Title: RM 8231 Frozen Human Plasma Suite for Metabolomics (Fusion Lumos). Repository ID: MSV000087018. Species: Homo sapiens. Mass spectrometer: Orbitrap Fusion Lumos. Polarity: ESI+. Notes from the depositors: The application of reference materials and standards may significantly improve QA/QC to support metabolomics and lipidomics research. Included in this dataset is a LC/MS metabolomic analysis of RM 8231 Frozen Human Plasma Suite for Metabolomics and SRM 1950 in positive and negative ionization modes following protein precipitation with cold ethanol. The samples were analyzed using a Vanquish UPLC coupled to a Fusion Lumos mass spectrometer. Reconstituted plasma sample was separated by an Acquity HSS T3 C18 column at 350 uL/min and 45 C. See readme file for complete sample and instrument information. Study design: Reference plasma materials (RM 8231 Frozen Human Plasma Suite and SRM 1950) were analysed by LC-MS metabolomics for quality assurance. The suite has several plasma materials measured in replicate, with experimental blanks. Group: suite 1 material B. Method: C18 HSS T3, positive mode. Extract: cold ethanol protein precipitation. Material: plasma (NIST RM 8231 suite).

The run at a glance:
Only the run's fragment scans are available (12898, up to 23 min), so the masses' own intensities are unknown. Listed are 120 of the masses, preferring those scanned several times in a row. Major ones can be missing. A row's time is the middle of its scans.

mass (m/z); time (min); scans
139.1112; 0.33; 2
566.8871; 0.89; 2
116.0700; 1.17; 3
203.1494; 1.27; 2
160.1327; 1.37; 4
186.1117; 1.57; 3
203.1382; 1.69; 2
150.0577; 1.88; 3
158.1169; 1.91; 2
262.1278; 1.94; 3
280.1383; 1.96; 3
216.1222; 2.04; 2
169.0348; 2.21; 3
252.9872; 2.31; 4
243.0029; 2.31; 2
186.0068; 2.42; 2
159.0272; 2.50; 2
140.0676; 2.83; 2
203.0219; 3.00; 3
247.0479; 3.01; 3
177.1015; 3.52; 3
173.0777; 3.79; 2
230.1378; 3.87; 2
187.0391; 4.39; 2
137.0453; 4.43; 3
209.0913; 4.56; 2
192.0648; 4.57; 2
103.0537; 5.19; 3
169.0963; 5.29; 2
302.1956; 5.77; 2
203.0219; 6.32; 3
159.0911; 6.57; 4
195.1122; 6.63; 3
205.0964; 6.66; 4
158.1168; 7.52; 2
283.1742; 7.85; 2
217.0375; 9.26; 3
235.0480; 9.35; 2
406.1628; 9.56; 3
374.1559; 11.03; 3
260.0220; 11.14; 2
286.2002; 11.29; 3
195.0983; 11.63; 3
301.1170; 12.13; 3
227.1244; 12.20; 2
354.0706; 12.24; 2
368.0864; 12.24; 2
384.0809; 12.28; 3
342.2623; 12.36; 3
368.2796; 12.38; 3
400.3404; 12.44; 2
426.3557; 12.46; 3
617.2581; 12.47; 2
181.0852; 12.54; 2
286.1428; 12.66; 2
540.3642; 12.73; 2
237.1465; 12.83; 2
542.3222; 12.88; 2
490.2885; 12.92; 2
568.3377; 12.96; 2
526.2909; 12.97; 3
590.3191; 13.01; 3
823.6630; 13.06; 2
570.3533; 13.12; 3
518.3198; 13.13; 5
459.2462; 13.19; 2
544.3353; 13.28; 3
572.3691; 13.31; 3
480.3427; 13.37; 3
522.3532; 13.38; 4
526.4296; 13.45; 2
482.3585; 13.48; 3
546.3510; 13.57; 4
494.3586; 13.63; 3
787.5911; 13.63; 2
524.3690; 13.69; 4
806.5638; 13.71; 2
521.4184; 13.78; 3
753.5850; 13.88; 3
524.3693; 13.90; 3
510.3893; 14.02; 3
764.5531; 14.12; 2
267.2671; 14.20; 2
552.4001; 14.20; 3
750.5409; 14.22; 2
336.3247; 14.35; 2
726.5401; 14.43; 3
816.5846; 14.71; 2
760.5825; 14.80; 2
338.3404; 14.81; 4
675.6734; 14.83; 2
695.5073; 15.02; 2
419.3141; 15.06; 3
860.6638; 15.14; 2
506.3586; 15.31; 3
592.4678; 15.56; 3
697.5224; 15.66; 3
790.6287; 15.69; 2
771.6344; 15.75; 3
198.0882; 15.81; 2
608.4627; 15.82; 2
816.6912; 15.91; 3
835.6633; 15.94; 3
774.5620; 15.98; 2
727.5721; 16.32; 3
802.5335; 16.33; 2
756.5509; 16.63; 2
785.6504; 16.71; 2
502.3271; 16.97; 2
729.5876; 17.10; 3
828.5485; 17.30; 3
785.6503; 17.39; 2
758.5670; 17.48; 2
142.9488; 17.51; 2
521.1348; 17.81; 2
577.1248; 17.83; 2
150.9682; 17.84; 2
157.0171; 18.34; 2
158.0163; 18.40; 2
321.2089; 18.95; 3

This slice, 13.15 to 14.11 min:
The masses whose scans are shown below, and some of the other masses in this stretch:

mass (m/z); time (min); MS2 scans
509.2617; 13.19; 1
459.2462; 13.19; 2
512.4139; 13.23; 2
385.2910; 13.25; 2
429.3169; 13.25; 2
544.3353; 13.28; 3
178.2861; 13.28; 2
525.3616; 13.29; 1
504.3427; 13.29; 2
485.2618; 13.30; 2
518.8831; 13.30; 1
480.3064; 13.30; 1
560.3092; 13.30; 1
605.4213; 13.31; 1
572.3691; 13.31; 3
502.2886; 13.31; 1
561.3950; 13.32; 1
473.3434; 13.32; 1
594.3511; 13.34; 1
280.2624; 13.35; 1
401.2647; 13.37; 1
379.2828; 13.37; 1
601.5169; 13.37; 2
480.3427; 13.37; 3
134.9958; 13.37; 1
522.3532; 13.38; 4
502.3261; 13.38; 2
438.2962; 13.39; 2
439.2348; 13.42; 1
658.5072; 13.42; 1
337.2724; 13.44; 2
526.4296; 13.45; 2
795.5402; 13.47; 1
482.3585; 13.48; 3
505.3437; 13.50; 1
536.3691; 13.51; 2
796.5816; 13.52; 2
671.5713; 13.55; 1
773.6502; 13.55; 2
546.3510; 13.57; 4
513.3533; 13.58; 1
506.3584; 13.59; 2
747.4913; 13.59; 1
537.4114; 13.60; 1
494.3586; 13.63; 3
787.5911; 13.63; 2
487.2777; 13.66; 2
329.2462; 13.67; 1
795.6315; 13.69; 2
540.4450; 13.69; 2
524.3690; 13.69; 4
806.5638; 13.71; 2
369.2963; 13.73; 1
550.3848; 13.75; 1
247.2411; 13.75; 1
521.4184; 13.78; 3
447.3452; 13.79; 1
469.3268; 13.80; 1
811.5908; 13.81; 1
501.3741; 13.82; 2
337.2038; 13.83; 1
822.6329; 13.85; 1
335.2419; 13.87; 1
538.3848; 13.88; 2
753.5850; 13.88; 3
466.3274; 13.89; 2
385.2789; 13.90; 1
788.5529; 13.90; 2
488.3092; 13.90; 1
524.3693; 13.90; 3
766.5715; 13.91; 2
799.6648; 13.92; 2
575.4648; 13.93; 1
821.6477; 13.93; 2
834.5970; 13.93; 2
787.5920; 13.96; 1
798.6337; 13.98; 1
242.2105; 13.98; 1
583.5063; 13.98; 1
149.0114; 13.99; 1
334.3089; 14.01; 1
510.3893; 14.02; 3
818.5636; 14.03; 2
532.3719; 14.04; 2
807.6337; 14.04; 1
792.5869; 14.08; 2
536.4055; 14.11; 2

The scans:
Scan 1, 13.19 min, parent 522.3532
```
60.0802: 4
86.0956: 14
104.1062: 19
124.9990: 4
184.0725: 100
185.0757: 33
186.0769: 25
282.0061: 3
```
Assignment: lysophosphatidylcholine; LPC 18:1; C26H52NO7P; [M+H]+.
Annotated peaks:
  184.0725 C5H15NO4P+
  104.1062 C5H14NO+
  86.0956 C5H12N+

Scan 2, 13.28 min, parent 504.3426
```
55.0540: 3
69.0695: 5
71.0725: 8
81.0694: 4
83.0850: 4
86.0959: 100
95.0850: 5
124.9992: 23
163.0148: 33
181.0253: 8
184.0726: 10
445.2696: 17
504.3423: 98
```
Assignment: Ion formula probably C26H51NO6P+. (p = 0.84). Class: Glycerophospholipids.
Annotated peaks:
  504.3423 precursor
  445.2696 C23H42O6P+ (C3H9N lost)
  184.0726 C5H15NO4P+
  181.0253 C5H10O5P+
  163.0148 C5H8O4P+
  124.9992 C2H6O4P+
  95.0850 C7H11+
  86.0959 C5H12N+
  83.0850 C6H11+
  69.0695 C5H9+

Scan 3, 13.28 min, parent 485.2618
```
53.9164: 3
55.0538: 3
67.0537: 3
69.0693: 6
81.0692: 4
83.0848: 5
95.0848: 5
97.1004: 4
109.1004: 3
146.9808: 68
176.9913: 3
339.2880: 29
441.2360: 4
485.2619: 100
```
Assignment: Ion formula probably C23H43NaO7P+. May be an in-source fragment. (p = 0.61).
Annotated peaks:
  485.2619 precursor
  339.2880 C21H39O3+
  176.9913 C3H7NaO5P+
  146.9808 C2H5NaO4P+
  97.1004 C7H13+
  95.0848 C7H11+
  83.0848 C6H11+
  81.0692 C6H9+
  69.0693 C5H9+
  67.0537 C5H7+
  55.0538 C4H7+

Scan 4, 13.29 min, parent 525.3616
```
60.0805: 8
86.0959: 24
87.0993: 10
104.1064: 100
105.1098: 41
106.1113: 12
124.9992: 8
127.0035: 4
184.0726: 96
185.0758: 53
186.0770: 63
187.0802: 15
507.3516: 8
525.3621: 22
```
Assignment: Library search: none. Tentative formulas, best first: C27H49N4O6+ 0.10. Small ions: 104.1064 C5H14NO+, 86.0959 C5H12N+, 60.0805 C3H10N+.

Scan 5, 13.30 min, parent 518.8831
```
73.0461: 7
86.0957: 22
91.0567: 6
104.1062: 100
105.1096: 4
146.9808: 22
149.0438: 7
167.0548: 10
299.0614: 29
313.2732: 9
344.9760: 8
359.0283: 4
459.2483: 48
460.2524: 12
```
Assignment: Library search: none. Formula: undetermined. Small ions: 167.0548 C6H7N4O2+, 149.0438 C5H9O5+, 104.1062 C5H14NO+, 86.0957 C5H12N+.

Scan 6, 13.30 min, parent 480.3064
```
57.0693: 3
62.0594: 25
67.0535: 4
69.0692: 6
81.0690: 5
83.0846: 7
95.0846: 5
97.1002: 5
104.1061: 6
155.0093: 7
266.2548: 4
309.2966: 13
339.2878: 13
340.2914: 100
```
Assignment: Ion formula C23H47NO7P+; adduct and structure open.

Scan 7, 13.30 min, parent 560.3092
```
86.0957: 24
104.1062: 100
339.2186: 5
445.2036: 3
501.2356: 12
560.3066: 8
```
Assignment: Comes out with scan 1, and together they fit one molecule, C26H52NO7P, as [M+H]+ there and [M+K]+ here. Likely the lipid LPC 18:1 (C26H52NO7P, [M+K]+). (p = 0.89).
Annotated peaks:
  560.3066 precursor
  501.2356 C23H43KO7P+ (C3H9N lost)
  104.1062 C5H14NO+
  86.0957 C5H12N+

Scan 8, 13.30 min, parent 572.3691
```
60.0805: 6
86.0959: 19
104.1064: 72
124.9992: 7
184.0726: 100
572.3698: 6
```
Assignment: [M+H]+ of LPC 22:4, C30H54NO7P (rule-based lipid annotation). The chain is known only by its carbons and double bonds.
Annotated peaks:
  572.3698 precursor
  184.0726 C5H15NO4P+
  124.9992 C2H6O4P+
  104.1064 C5H14NO+
  86.0959 C5H12N+
  60.0805 C3H10N+

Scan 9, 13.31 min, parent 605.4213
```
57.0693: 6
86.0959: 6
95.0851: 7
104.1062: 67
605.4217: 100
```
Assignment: Ion formula probably C30H62NaO10+. Another ion of the same compound would help confirm this.

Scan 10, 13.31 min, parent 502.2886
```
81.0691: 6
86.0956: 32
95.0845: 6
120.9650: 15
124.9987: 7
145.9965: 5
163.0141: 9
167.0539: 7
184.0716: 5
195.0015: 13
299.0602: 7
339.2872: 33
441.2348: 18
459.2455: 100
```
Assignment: C23H46NNaO7P+; most likely C23H46NO7P as [M+Na]+. No structure assigned. (p = 0.95). Class: Glycerophospholipids.
Annotated peaks:
  459.2455 C21H41NaO7P+ (C2H5N lost)
  441.2348 C21H39NaO6P+ (C2H7NO lost)
  339.2872 C21H39O3+
  195.0015 C3H9NaO6P+
  145.9965 C2H6NNaO3P+
  95.0845 C7H11+
  86.0956 C5H12N+
  81.0691 C6H9+

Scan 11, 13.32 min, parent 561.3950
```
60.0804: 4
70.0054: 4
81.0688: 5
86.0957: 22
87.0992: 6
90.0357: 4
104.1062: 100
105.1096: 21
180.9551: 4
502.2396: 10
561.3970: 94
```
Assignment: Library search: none. Formula: undetermined. Small ions: 104.1062 C5H14NO+, 86.0957 C5H12N+, 81.0688 C6H9+.

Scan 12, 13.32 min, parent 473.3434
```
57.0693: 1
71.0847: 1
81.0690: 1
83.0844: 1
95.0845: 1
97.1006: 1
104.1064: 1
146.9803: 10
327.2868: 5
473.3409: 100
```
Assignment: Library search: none. Formula: undetermined. Small ions: 104.1064 C5H14NO+, 97.1006 C7H13+, 95.0845 C7H11+, 83.0844 C6H11+, 81.0690 C6H9+, 71.0847 C5H11+, 57.0693 C4H9+.

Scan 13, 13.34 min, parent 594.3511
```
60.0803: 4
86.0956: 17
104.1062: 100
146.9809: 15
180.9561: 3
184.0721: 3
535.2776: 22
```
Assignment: Appears at about the same time as scan 8, and the two masses fit one molecule, C30H54NO7P, as [M+H]+ there and [M+Na]+ here. A weak lead: LPC 22:4, C30H54NO7P, [M+Na]+. (p = 0.62).
Annotated peaks:
  146.9809 C2H5NaO4P+
  104.1062 C5H14NO+
  86.0956 C5H12N+
  60.0803 C3H10N+

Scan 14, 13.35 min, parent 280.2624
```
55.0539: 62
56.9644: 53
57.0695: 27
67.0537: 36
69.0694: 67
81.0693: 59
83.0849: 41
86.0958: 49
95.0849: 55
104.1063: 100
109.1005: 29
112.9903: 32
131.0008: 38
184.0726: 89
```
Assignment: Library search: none. Formula: undetermined. Small ions: 109.1005 C8H13+, 104.1063 C5H14NO+, 95.0849 C7H11+, 86.0958 C5H12N+, 83.0849 C6H11+, 81.0693 C6H9+, 69.0694 C5H9+, 67.0537 C5H7+, 57.0695 C4H9+, 55.0539 C4H7+.

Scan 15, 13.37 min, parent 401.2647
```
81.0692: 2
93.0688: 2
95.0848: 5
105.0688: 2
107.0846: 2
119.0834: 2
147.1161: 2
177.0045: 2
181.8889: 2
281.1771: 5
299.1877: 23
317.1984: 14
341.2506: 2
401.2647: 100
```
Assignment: Ion formula C23H38NaO4+; adduct and structure open. Another ion of the same compound would help confirm this.

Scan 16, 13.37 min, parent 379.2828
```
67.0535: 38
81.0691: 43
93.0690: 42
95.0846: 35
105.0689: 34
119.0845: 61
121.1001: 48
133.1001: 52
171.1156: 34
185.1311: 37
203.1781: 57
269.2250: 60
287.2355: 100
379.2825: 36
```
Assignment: C23H39O4+; most likely C23H38O4 as [M+H]+. No structure assigned. (p = 0.99).
Annotated peaks:
  379.2825 precursor
  287.2355 C20H31O+ (C3H8O3 lost)
  269.2250 C20H29+
  203.1781 C15H23+
  185.1311 C14H17+
  171.1156 C13H15+
  133.1001 C10H13+
  121.1001 C9H13+
  119.0845 C9H11+
  105.0689 C8H9+
  95.0846 C7H11+
  93.0690 C7H9+
  81.0691 C6H9+
  67.0535 C5H7+

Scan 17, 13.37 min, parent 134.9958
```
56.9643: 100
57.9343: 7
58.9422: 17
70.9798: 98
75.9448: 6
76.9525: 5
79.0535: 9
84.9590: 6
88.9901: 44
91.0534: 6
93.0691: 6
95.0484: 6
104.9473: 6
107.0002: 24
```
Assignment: Reads as calcium adduct ion (CaC2H7O4+). (p = 0.93)

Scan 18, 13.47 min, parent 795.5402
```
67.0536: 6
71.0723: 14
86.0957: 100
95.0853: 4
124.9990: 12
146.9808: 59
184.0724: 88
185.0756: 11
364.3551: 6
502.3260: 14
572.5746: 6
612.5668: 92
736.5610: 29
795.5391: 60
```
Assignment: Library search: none. Formula: undetermined. Small ions: 86.0957 C5H12N+, 67.0536 C5H7+.

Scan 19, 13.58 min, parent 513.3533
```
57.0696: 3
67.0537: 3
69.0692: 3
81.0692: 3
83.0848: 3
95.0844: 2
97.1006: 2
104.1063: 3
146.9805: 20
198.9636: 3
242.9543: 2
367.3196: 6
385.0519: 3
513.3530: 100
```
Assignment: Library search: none. Formula: undetermined. Small ions: 104.1063 C5H14NO+, 97.1006 C7H13+, 95.0844 C7H11+, 83.0848 C6H11+, 81.0692 C6H9+, 69.0692 C5H9+, 67.0537 C5H7+, 57.0696 C4H9+.

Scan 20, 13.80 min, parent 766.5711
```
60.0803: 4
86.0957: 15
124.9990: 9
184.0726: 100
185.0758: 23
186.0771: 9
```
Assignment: Level 3: PC O-36:5 | C44H80NO7P | [M+H]+.
Annotated peaks:
  184.0726 C5H15NO4P+
  124.9990 C2H6O4P+
  86.0957 C5H12N+

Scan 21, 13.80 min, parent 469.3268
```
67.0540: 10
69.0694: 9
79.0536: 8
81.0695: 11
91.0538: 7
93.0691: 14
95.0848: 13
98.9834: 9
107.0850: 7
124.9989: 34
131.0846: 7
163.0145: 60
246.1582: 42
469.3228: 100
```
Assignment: Ion formula C28H46NaO4+; adduct and structure open. Another ion of the same compound would help confirm this. (p = 0.95).
Annotated peaks:
  469.3228 precursor
  131.0846 C10H11+
  107.0850 C8H11+
  95.0848 C7H11+
  93.0691 C7H9+
  91.0538 C7H7+
  81.0695 C6H9+
  79.0536 C6H7+
  69.0694 C5H9+
  67.0540 C5H7+

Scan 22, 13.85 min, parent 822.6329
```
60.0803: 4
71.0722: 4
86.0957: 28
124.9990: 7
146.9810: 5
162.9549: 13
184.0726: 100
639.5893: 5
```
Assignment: Likely the lipid PC O-40:5 (C48H88NO7P, [M+H]+). (p = 0.88).
Annotated peaks:
  184.0726 C5H15NO4P+
  124.9990 C2H6O4P+
  86.0957 C5H12N+

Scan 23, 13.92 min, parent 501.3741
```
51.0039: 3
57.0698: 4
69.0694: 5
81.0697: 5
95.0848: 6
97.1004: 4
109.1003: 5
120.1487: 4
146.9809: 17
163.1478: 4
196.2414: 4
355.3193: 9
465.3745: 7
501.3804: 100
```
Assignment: Likely siloxane background ion. This scan alone may not settle the call. (p = 0.93)

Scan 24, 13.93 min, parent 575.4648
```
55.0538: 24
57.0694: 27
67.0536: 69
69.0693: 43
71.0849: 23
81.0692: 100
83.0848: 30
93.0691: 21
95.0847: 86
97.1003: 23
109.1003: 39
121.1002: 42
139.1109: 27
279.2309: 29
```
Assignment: Ion formula probably C36H63O5+.
Annotated peaks:
  139.1109 C9H15O+
  121.1002 C9H13+
  109.1003 C8H13+
  97.1003 C7H13+
  95.0847 C7H11+
  93.0691 C7H9+
  83.0848 C6H11+
  81.0692 C6H9+
  71.0849 C5H11+
  69.0693 C5H9+
  67.0536 C5H7+
  57.0694 C4H9+
  55.0538 C4H7+

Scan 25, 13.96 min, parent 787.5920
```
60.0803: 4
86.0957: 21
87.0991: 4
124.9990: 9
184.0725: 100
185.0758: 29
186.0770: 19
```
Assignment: Ion formula probably C43H84N2O8P+. Another ion of the same compound would help confirm this. (p = 0.70).
Annotated peaks:
  184.0725 C5H15NO4P+
  124.9990 C2H6O4P+
  86.0957 C5H12N+
  60.0803 C3H10N+

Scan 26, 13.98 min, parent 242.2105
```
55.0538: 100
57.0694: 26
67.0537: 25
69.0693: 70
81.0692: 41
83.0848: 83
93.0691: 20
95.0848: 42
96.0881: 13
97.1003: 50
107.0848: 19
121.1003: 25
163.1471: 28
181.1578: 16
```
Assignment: Ion formula probably C14H28NO2+. (p = 0.70).
Annotated peaks:
  181.1578 C12H21O+ (C2H7NO lost)
  163.1471 C12H19+
  121.1003 C9H13+
  107.0848 C8H11+
  97.1003 C7H13+
  95.0848 C7H11+
  93.0691 C7H9+
  83.0848 C6H11+
  81.0692 C6H9+
  69.0693 C5H9+
  67.0537 C5H7+
  57.0694 C4H9+
  55.0538 C4H7+

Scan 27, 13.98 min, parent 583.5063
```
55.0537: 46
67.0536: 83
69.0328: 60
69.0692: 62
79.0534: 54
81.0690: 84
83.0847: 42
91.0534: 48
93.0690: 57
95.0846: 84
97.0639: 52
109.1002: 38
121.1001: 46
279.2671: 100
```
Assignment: Ion formula probably C39H67O3+. Another ion of the same compound would help confirm this. (p = 0.65).
Annotated peaks:
  279.2671 C19H35O+
  121.1001 C9H13+
  109.1002 C8H13+
  97.0639 C6H9O+
  95.0846 C7H11+
  93.0690 C7H9+
  91.0534 C7H7+
  83.0847 C6H11+
  81.0690 C6H9+
  79.0534 C6H7+
  69.0692 C5H9+
  69.0328 C4H5O+
  67.0536 C5H7+
  55.0537 C4H7+

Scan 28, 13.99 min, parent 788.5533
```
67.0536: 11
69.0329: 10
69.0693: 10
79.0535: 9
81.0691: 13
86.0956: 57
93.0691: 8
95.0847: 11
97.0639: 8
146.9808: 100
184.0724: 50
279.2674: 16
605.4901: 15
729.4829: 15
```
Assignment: Comes out with scan 20, and together they fit one molecule, C44H80NO7P, as [M+H]+ there and [M+Na]+ here. Likely the lipid PC O-36:5 (C44H80NO7P, [M+Na]+). (p = 0.80).
Annotated peaks:
  605.4901 C41H65O3+
  146.9808 C2H5NaO4P+
  97.0639 C6H9O+
  95.0847 C7H11+
  93.0691 C7H9+
  86.0956 C5H12N+
  81.0691 C6H9+
  79.0535 C6H7+
  69.0693 C5H9+
  69.0329 C4H5O+
  67.0536 C5H7+

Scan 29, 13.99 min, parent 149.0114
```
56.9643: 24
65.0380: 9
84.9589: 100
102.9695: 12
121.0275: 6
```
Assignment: Reads as calcium adduct ion (CaC3H9O4+). This scan alone may not settle the call. (p = 0.94)

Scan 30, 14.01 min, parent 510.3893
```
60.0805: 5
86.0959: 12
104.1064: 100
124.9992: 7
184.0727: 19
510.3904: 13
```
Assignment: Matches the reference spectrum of LPC O-18:0: C26H56NO6P, ion [M+H]+. The spectrum gives chain length, not branching or attachment site.
Annotated peaks:
  510.3904 precursor
  184.0727 C5H15NO4P+
  124.9992 C2H6O4P+
  104.1064 C5H14NO+
  86.0959 C5H12N+
  60.0805 C3H10N+

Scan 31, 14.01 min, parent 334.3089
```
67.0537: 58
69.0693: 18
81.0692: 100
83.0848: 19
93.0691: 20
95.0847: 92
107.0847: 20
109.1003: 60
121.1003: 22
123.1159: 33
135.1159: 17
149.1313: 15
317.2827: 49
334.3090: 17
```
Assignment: Ion formula C22H40NO+; adduct and structure open. (p = 1.00). Class: Fatty Acyls.
Annotated peaks:
  334.3090 precursor
  149.1313 C11H17+
  135.1159 C10H15+
  123.1159 C9H15+
  121.1003 C9H13+
  109.1003 C8H13+
  107.0847 C8H11+
  95.0847 C7H11+
  93.0691 C7H9+
  83.0848 C6H11+
  81.0692 C6H9+
  69.0693 C5H9+
  67.0537 C5H7+

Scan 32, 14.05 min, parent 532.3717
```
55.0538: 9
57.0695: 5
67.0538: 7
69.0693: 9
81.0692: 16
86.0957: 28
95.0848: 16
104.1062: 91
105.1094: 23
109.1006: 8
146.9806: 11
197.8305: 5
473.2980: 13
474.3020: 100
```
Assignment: Elutes with scan 30, and together they fit one molecule, C26H56NO6P, as [M+H]+ there and [M+Na]+ here. The ion is then C26H56NNaO6P+.
Annotated peaks:
  473.2980 C23H47NaO6P+ (C3H9N lost)
  146.9806 C2H5NaO4P+
  109.1006 C8H13+
  104.1062 C5H14NO+
  95.0848 C7H11+
  86.0957 C5H12N+
  81.0692 C6H9+
  69.0693 C5H9+
  67.0538 C5H7+
  57.0695 C4H9+
  55.0538 C4H7+

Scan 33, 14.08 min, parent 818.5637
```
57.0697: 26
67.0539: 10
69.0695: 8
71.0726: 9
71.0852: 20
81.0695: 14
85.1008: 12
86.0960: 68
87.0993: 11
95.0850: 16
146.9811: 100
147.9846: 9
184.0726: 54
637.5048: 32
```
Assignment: C45H82NNaO8P+; most likely C45H82NO8P as [M+Na]+. No structure assigned. (p = 0.89).
Annotated peaks:
  146.9811 C2H5NaO4P+
  95.0850 C7H11+
  86.0960 C5H12N+
  85.1008 C6H13+
  81.0695 C6H9+
  71.0852 C5H11+
  69.0695 C5H9+
  67.0539 C5H7+
  57.0697 C4H9+

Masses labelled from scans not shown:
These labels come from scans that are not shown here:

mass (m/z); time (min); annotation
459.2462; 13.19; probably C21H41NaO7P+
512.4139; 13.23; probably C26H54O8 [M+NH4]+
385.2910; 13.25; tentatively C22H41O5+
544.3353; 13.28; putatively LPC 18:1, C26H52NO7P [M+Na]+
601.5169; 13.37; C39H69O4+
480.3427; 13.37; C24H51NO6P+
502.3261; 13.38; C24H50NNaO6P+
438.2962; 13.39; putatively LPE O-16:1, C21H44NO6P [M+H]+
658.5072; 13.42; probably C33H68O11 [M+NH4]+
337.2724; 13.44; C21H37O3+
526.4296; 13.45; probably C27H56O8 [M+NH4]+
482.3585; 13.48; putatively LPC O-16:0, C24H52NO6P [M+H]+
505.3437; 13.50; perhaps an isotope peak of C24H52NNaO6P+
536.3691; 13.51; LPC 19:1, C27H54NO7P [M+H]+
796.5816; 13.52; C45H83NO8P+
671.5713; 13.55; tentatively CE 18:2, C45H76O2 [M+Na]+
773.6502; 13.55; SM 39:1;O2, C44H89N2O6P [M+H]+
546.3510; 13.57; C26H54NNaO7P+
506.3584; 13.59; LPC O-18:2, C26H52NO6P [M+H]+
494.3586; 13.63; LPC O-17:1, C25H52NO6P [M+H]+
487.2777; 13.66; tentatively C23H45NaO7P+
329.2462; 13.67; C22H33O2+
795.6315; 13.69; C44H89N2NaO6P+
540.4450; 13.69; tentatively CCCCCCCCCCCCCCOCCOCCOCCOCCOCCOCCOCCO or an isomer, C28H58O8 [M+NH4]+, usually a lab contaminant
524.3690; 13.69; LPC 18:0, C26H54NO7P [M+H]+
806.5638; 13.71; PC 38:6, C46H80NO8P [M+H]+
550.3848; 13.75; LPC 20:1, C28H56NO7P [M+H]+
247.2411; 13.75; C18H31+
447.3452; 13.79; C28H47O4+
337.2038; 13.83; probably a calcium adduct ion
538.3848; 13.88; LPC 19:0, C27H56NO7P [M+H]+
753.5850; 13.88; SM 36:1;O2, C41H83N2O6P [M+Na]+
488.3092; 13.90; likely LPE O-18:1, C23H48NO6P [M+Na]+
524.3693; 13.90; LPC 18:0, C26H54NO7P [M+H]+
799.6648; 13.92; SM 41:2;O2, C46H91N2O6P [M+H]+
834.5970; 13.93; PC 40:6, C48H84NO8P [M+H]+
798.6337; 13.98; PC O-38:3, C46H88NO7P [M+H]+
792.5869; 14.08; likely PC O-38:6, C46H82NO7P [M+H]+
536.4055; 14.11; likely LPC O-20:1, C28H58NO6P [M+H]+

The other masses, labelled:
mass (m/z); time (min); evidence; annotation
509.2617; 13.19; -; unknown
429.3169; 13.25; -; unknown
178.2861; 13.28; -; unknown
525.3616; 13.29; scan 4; unknown
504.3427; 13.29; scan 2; tentatively C26H51NO6P+
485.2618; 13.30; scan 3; tentatively C23H43NaO7P+
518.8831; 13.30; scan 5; unknown
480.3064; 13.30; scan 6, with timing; probably [M+H]+ of the molecule that gives 502.2886 (C23H46NO7P)
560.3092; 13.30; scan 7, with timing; probably [M+K]+ of the molecule that gives 522.3532 (LPC 18:1)
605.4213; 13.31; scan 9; tentatively C30H62NaO10+
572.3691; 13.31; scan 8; LPC 22:4, C30H54NO7P [M+H]+
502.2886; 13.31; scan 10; probably C23H46NO7P [M+Na]+
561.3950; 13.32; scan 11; unknown
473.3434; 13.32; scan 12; unknown
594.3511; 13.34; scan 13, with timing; probably [M+Na]+ of the molecule that gives 572.3691 (LPC 22:4)
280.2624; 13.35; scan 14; unknown
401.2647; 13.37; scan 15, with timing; probably [M+Na]+ of the molecule that gives 379.2828 (C23H38O4)
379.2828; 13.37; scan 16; probably C23H38O4 [M+H]+
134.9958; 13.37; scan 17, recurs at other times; probably a calcium adduct ion (perhaps background, or a peak's tail)
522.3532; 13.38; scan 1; LPC 18:1, C26H52NO7P [M+H]+
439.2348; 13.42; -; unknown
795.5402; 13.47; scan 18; unknown
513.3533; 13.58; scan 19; unknown
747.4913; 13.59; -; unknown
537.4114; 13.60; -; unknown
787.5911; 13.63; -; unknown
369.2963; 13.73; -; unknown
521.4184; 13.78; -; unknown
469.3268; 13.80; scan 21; probably C28H46NaO4+
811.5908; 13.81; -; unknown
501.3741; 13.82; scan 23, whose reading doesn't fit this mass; unknown
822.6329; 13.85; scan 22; likely PC O-40:5, C48H88NO7P [M+H]+
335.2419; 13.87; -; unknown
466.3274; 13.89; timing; probably [M+H]+ of the molecule that gives 488.3092 (likely LPE O-18:1)
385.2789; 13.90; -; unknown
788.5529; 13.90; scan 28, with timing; probably [M+Na]+ of the molecule that gives 766.5715 (PC O-36:5)
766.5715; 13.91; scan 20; PC O-36:5, C44H80NO7P [M+H]+
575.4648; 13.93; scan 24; tentatively C36H63O5+
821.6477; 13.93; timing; probably [M+Na]+ of the molecule that gives 799.6648 (SM 41:2;O2)
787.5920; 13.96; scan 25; tentatively C43H84N2O8P+
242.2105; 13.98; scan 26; tentatively C14H28NO2+
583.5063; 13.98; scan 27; tentatively C39H67O3+
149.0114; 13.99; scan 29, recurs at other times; probably a calcium adduct ion (perhaps background, or a peak's tail)
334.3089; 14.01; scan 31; C22H40NO+
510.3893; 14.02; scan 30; putatively LPC O-18:0, C26H56NO6P [M+H]+
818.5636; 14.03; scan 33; probably C45H82NO8P [M+Na]+
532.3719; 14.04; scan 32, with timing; probably [M+Na]+ of the molecule that gives 510.3893 (putatively LPC O-18:0)
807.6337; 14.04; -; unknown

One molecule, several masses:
- At 13.31 min, 2 masses probably come from one molecule, LPC 22:4 (C30H54NO7P): 572.3691 [M+H]+ and 594.3511 [M+Na]+.
- At 13.31 min, 2 masses probably come from one molecule, C23H46NO7P: 502.2886 [M+Na]+ and 480.3064 [M+H]+.
- At 13.37 min, 2 masses probably come from one molecule, C23H38O4: 379.2828 [M+H]+ and 401.2647 [M+Na]+.
- At 13.38 min, 2 masses probably come from one molecule, LPC 18:1 (C26H52NO7P): 522.3532 [M+H]+ and 560.3092 [M+K]+.
- At 13.90 min, 2 masses probably come from one molecule, likely LPE O-18:1 (C23H48NO6P): 488.3092 [M+Na]+ and 466.3274 [M+H]+.
- At 13.91 min, 2 masses probably come from one molecule, PC O-36:5 (C44H80NO7P): 766.5715 [M+H]+ and 788.5529 [M+Na]+.
- At 13.92 min, 2 masses probably come from one molecule, SM 41:2;O2 (C46H91N2O6P): 799.6648 [M+H]+ and 821.6477 [M+Na]+.
- At 14.02 min, 2 masses probably come from one molecule, putatively LPC O-18:0 (C26H56NO6P): 510.3893 [M+H]+ and 532.3719 [M+Na]+.